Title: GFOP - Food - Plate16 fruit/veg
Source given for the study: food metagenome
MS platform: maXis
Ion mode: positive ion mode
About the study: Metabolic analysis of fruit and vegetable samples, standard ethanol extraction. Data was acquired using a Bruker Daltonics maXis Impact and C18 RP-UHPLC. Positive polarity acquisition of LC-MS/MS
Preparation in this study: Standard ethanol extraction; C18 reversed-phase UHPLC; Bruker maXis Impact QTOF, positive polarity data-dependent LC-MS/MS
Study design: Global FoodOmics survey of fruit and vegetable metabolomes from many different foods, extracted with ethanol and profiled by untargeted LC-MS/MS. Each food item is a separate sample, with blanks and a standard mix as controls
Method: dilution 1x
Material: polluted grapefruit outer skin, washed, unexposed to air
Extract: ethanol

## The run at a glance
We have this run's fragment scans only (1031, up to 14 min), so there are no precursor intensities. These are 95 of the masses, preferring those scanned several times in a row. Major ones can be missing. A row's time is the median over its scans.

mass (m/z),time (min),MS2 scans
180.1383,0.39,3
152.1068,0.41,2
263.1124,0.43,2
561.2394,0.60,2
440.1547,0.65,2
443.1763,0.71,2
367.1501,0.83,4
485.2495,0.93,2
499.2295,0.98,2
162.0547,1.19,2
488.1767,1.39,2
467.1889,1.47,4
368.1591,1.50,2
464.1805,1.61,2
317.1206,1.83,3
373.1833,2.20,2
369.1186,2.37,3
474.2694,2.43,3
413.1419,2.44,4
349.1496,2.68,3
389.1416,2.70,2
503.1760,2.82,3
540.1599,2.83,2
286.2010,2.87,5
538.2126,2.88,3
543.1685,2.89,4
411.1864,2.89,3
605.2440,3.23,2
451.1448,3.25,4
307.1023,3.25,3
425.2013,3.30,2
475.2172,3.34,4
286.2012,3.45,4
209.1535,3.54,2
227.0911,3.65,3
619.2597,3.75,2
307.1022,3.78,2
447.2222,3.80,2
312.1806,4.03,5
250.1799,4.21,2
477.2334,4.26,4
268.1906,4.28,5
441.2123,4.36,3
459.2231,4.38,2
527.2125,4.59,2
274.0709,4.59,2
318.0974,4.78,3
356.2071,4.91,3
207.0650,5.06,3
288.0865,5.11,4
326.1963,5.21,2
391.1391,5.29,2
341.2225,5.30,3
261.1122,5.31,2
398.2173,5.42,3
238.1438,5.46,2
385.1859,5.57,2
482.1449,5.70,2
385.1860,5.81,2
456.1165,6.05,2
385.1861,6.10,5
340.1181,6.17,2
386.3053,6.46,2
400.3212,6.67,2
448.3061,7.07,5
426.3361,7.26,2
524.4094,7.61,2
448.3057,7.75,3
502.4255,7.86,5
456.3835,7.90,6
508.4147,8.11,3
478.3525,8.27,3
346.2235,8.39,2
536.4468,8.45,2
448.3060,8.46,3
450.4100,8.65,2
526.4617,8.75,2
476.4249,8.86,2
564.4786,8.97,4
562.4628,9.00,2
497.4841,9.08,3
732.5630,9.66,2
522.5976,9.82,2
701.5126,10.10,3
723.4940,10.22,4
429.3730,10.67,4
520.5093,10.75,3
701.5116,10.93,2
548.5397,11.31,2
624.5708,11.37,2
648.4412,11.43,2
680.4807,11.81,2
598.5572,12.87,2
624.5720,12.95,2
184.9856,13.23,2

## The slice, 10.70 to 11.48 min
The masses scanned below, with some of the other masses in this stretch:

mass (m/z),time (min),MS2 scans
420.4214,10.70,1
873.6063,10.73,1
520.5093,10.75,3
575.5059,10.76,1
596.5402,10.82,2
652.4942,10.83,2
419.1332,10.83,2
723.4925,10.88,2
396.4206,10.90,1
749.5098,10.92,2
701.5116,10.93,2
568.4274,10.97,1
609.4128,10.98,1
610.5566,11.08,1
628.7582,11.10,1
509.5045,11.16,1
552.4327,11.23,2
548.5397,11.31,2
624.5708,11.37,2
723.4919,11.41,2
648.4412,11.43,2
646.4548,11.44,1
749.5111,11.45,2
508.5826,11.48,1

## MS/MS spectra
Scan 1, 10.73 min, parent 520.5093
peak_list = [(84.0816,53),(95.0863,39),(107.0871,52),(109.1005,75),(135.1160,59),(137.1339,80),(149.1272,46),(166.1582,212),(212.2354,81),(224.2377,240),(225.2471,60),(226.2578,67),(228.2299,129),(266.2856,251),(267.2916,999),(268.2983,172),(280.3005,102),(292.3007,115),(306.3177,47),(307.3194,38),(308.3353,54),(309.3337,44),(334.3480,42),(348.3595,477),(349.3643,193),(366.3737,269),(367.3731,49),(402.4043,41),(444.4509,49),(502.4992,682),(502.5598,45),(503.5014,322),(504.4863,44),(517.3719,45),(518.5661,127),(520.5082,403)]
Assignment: Ion C34H66NO2+, likely [M+H-H2O]+ of C34H67NO3; structure open. Class: Sphingolipids.
Peak assignments:
  84.0816 C5H10N+
  109.1005 C8H13+
  135.1160 C10H15+
  166.1582 C11H20N+
  224.2377 C15H30N+
  280.3005 C19H38N+
  366.3737 C24H48NO+
  502.4992 C34H64NO+ loss of H2O
  520.5082 C34H66NO2+ precursor

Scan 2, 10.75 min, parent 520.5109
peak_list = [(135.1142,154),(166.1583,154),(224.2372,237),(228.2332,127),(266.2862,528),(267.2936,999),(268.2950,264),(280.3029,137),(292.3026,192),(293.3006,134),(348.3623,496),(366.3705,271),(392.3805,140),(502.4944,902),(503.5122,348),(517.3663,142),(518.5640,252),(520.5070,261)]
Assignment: Ion formula probably C34H66NO2+. A better scan would help confirm this.

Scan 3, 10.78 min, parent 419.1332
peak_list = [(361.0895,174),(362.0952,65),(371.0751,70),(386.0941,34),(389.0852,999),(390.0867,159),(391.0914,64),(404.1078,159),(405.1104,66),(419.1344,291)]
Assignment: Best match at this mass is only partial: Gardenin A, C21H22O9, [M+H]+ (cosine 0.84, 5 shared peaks). Tentative formulas, best first: C21H28BrN2O2+ 0.37.

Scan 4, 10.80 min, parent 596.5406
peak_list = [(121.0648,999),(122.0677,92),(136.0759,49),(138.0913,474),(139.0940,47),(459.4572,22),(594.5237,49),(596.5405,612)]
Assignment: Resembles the [M+H]+ spectrum of FA 30:1 amide of tyramine (m/z 570.5245); the precursor differs by +C2H2. Ion C40H70NO2+, neutral C40H69NO2. Likely change: C2H2 more (two carbons and a double bond).
Peak assignments:
  121.0648 C8H9O+
  136.0759 C8H10NO+
  138.0913 C8H12NO+
  596.5405 C40H70NO2+ precursor

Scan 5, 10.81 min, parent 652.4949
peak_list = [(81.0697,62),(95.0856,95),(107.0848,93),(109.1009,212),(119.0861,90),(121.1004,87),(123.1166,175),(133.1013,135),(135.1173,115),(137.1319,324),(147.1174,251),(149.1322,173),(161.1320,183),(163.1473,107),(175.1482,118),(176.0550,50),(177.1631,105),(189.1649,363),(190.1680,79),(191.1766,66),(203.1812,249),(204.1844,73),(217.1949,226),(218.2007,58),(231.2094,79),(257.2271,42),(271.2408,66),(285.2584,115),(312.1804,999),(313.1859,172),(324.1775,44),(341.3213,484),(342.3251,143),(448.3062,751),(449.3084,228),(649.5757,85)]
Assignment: Ion formula probably C41H66NO5+.
Peak assignments:
  81.0697 C6H9+
  95.0856 C7H11+
  107.0848 C8H11+
  109.1009 C8H13+
  119.0861 C9H11+
  121.1004 C9H13+
  123.1166 C9H15+
  133.1013 C10H13+
  135.1173 C10H15+
  137.1319 C10H17+
  147.1174 C11H15+
  149.1322 C11H17+
  161.1320 C12H17+
  163.1473 C12H19+
  175.1482 C13H19+
  176.0550 C6H10NO5+
  177.1631 C13H21+
  217.1949 C16H25+
  257.2271 C19H29+
  271.2408 C20H31+
  312.1804 C16H26NO5+
  448.3062 C26H42NO5+

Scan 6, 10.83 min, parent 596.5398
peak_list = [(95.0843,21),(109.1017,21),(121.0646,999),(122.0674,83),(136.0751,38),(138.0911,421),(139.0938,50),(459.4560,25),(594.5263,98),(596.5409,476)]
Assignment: Ion C40H70NO2+, likely [M+H]+ of C40H69NO2; structure open. Class: Phenols.
Peak assignments:
  121.0646 C8H9O+
  138.0911 C8H12NO+
  596.5409 C40H70NO2+ precursor

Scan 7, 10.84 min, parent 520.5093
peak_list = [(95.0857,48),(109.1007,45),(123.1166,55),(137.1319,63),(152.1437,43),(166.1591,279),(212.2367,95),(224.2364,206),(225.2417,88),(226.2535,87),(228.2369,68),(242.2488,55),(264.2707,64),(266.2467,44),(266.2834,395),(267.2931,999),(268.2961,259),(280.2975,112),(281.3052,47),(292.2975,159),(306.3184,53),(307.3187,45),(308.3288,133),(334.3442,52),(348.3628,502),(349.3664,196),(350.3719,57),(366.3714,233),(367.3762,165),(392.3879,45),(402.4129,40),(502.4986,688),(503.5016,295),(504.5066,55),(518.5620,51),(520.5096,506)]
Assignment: The ion is C34H66NO2+.

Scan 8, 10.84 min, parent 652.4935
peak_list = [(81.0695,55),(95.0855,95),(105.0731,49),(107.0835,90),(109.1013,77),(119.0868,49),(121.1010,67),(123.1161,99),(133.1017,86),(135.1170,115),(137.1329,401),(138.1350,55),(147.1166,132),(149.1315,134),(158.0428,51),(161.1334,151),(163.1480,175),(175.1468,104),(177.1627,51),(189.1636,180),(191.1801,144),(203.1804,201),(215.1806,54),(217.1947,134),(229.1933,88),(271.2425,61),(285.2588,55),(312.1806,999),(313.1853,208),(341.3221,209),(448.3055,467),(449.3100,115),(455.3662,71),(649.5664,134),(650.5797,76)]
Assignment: Ion formula probably C41H66NO5+.
Peak assignments:
  81.0695 C6H9+
  95.0855 C7H11+
  109.1013 C8H13+
  121.1010 C9H13+
  123.1161 C9H15+
  133.1017 C10H13+
  135.1170 C10H15+
  137.1329 C10H17+
  147.1166 C11H15+
  149.1315 C11H17+
  163.1480 C12H19+
  177.1627 C13H21+
  189.1636 C14H21+
  191.1801 C14H23+
  217.1947 C16H25+
  271.2425 C20H31+
  312.1806 C16H26NO5+
  448.3055 C26H42NO5+

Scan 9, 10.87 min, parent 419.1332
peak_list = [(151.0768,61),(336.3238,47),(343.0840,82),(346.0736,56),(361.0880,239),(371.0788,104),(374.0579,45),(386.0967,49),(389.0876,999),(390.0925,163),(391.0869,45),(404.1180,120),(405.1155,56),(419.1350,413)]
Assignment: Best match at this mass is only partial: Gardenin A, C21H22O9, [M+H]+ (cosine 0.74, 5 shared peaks).

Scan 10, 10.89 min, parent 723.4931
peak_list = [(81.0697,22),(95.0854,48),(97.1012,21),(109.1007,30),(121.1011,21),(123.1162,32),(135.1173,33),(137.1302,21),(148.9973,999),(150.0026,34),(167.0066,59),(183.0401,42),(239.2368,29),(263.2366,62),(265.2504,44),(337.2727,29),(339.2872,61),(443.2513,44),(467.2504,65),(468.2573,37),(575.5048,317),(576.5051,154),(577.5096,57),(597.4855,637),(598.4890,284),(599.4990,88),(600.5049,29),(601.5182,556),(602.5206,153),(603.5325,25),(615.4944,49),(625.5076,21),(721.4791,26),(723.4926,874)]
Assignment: Ion C39H73NaO8P+, likely [M+Na]+ of C39H73O8P; structure open. Class: Glycerophospholipids.
Peak assignments:
  95.0854 C7H11+
  148.9973 C2H7NaO4P+
  263.2366 C18H31O+
  265.2504 C16H34NaO+
  339.2872 C19H40NaO3+
  443.2513 C21H41NaO6P+
  575.5048 C37H67O4+
  599.4990 C37H68NaO4+
  615.4944 C37H68NaO5+
  723.4926 C39H73NaO8P+ precursor

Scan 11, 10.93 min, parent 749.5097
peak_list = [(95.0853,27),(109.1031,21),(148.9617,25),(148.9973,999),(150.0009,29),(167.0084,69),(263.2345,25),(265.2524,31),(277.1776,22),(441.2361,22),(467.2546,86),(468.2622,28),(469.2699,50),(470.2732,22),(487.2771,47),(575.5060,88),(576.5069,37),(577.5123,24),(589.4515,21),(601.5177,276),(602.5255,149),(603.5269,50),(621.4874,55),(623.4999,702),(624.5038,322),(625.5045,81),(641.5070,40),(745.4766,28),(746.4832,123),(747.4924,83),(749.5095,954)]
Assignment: Ion C41H75NaO8P+, likely [M+Na]+ of C41H75O8P; structure open.
Peak assignments:
  148.9973 C2H7NaO4P+
  167.0084 C2H9NaO5P+
  467.2546 C25H40O6P+
  749.5095 C41H75NaO8P+ precursor

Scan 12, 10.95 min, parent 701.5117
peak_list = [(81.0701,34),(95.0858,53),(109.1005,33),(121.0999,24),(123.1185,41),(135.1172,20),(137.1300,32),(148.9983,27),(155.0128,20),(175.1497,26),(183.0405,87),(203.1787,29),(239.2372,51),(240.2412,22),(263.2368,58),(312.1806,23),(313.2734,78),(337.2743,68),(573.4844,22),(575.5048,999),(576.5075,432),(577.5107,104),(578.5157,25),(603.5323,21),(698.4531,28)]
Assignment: Elutes with scan 10, and together they fit one molecule, C39H73O8P, as [M+Na]+ there and [M+H]+ here. [M+H]+ of C39H73O8P; a weak lead is 1-palmitoyl-2-linoleoyl-glycero-3-phosphoethanol, CCCCCC=CCC=CCCCCCCCC(=O)OC(COC(=O)CCCCCCCCCCCCCCC)COP(=O)(O)OCC or something close to it. Class: Glycerophospholipids.
Peak assignments:
  95.0858 C7H11+
  239.2372 C16H31O+
  263.2368 C18H31O+
  313.2734 C19H37O3+
  337.2743 C21H37O3+
  575.5048 C37H67O4+

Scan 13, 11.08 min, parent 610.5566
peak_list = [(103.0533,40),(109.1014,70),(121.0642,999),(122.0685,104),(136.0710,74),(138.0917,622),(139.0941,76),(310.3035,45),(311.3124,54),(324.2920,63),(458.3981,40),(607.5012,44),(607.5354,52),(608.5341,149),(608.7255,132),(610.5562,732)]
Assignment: Ion formula probably C41H72NO2+.
Peak assignments:
  103.0533 C8H7+
  109.1014 C8H13+
  121.0642 C8H9O+
  138.0917 C8H12NO+
  610.5562 C41H72NO2+ precursor

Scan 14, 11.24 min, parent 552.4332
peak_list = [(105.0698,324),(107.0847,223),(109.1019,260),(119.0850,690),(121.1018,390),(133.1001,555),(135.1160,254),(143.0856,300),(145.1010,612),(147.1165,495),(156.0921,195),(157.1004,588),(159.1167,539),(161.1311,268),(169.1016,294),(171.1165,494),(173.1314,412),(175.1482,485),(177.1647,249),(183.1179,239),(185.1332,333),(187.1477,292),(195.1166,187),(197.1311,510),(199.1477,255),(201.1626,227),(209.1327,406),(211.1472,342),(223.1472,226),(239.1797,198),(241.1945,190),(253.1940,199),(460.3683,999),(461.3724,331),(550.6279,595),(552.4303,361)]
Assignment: Small ions: 171.1165 C13H15+, 159.1167 C12H15+, 147.1165 C11H15+, 145.1010 C11H13+, 143.0856 C11H11+, 119.0850 C9H11+, 105.0698 C8H9+.

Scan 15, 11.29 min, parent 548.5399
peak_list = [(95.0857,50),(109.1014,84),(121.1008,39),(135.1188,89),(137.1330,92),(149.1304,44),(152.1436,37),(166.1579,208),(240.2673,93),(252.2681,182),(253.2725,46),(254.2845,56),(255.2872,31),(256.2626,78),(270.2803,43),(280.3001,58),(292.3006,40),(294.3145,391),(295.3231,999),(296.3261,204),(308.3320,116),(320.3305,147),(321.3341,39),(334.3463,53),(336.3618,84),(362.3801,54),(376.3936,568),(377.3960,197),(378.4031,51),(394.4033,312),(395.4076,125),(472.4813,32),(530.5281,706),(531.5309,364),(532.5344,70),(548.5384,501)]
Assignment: Likely the lipid Cer 36:1;O2 (C36H71NO3, [M+H-H2O]+).
Peak assignments:
  95.0857 C7H11+
  109.1014 C8H13+
  137.1330 C10H17+
  166.1579 C11H20N+
  252.2681 C17H34N+
  254.2845 C17H36N+
  256.2626 C16H34NO+
  280.3001 C19H38N+
  294.3145 C20H40N+
  320.3305 C22H42N+
  334.3463 C23H44N+
  336.3618 C23H46N+
  376.3936 C26H50N+
  394.4033 C26H52NO+
  530.5281 C36H68NO+ loss of H2O
  548.5384 C36H70NO2+ precursor

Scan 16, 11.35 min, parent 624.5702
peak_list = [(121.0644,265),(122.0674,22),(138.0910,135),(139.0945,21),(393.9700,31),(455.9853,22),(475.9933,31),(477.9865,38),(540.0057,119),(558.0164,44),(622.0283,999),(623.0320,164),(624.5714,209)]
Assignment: Small ions: 138.0910 C8H12NO+, 121.0644 C8H9O+.

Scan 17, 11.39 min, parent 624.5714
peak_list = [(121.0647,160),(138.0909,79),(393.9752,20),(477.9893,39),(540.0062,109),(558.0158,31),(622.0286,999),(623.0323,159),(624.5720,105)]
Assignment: Small ions: 138.0909 C8H12NO+, 121.0647 C8H9O+.

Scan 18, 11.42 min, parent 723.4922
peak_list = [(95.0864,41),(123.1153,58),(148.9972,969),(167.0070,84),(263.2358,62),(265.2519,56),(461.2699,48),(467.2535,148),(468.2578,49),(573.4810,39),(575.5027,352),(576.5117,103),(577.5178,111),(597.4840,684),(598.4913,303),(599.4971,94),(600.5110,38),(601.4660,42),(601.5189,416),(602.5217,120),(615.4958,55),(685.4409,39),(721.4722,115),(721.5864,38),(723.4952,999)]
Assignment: Ion C39H73NaO8P+, likely [M+Na]+ of C39H73O8P; structure open. A better scan would help confirm this.
Peak assignments:
  95.0864 C7H11+
  148.9972 C2H7NaO4P+
  167.0070 C2H9NaO5P+
  263.2358 C18H31O+
  265.2519 C18H33O+
  467.2535 C23H41NaO6P+
  575.5027 C37H67O4+
  576.5117 C37H68O4+•
  598.4913 C37H67NaO4+•
  723.4952 C39H73NaO8P+ precursor

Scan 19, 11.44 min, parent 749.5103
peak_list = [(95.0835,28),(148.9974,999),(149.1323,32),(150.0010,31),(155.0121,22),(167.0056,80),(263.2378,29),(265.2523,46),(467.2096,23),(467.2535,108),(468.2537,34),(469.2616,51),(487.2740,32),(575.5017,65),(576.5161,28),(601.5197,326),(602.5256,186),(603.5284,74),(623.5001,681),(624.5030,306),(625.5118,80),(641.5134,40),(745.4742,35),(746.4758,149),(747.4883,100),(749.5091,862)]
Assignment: Ion C41H75NaO8P+, likely [M+Na]+ of C41H75O8P; structure open.
Peak assignments:
  148.9974 C2H7NaO4P+
  265.2523 C18H33O+
  601.5197 C39H69O4+
  641.5134 C41H69O5+
  749.5091 C41H75NaO8P+ precursor

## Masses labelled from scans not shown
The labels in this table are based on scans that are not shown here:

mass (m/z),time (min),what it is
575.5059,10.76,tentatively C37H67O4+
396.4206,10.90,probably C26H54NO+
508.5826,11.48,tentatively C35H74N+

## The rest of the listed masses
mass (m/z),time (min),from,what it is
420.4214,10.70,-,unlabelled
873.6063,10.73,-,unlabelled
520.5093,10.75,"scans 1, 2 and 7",probably C34H67NO3 [M+H-H2O]+
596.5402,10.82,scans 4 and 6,probably C40H69NO2 [M+H]+
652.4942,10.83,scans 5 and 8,tentatively C41H66NO5+
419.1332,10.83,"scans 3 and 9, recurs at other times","unlabelled (perhaps background, or a peak's tail)"
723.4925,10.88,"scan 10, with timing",probably [M+Na]+ of the molecule that gives 701.5116 (C39H73O8P)
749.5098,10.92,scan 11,probably C41H75O8P [M+Na]+
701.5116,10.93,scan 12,"tentatively 1-palmitoyl-2-linoleoyl-glycero-3-phosphoethanol or an isomer, C39H73O8P [M+H]+"
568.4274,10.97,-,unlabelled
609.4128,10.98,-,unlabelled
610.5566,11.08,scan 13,tentatively C41H72NO2+
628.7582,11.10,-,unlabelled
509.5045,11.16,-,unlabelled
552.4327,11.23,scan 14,unlabelled
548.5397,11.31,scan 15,"likely Cer 36:1;O2, C36H71NO3 [M+H-H2O]+"
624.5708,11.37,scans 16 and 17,unlabelled
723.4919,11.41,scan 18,probably C39H73O8P [M+Na]+
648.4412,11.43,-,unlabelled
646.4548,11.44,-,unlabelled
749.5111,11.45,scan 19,probably C41H75O8P [M+Na]+

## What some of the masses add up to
- At 10.93 min, 2 masses probably come from one molecule, tentatively 1-palmitoyl-2-linoleoyl-glycero-3-phosphoethanol or an isomer (C39H73O8P): 701.5116 [M+H]+ and 723.4925 [M+Na]+.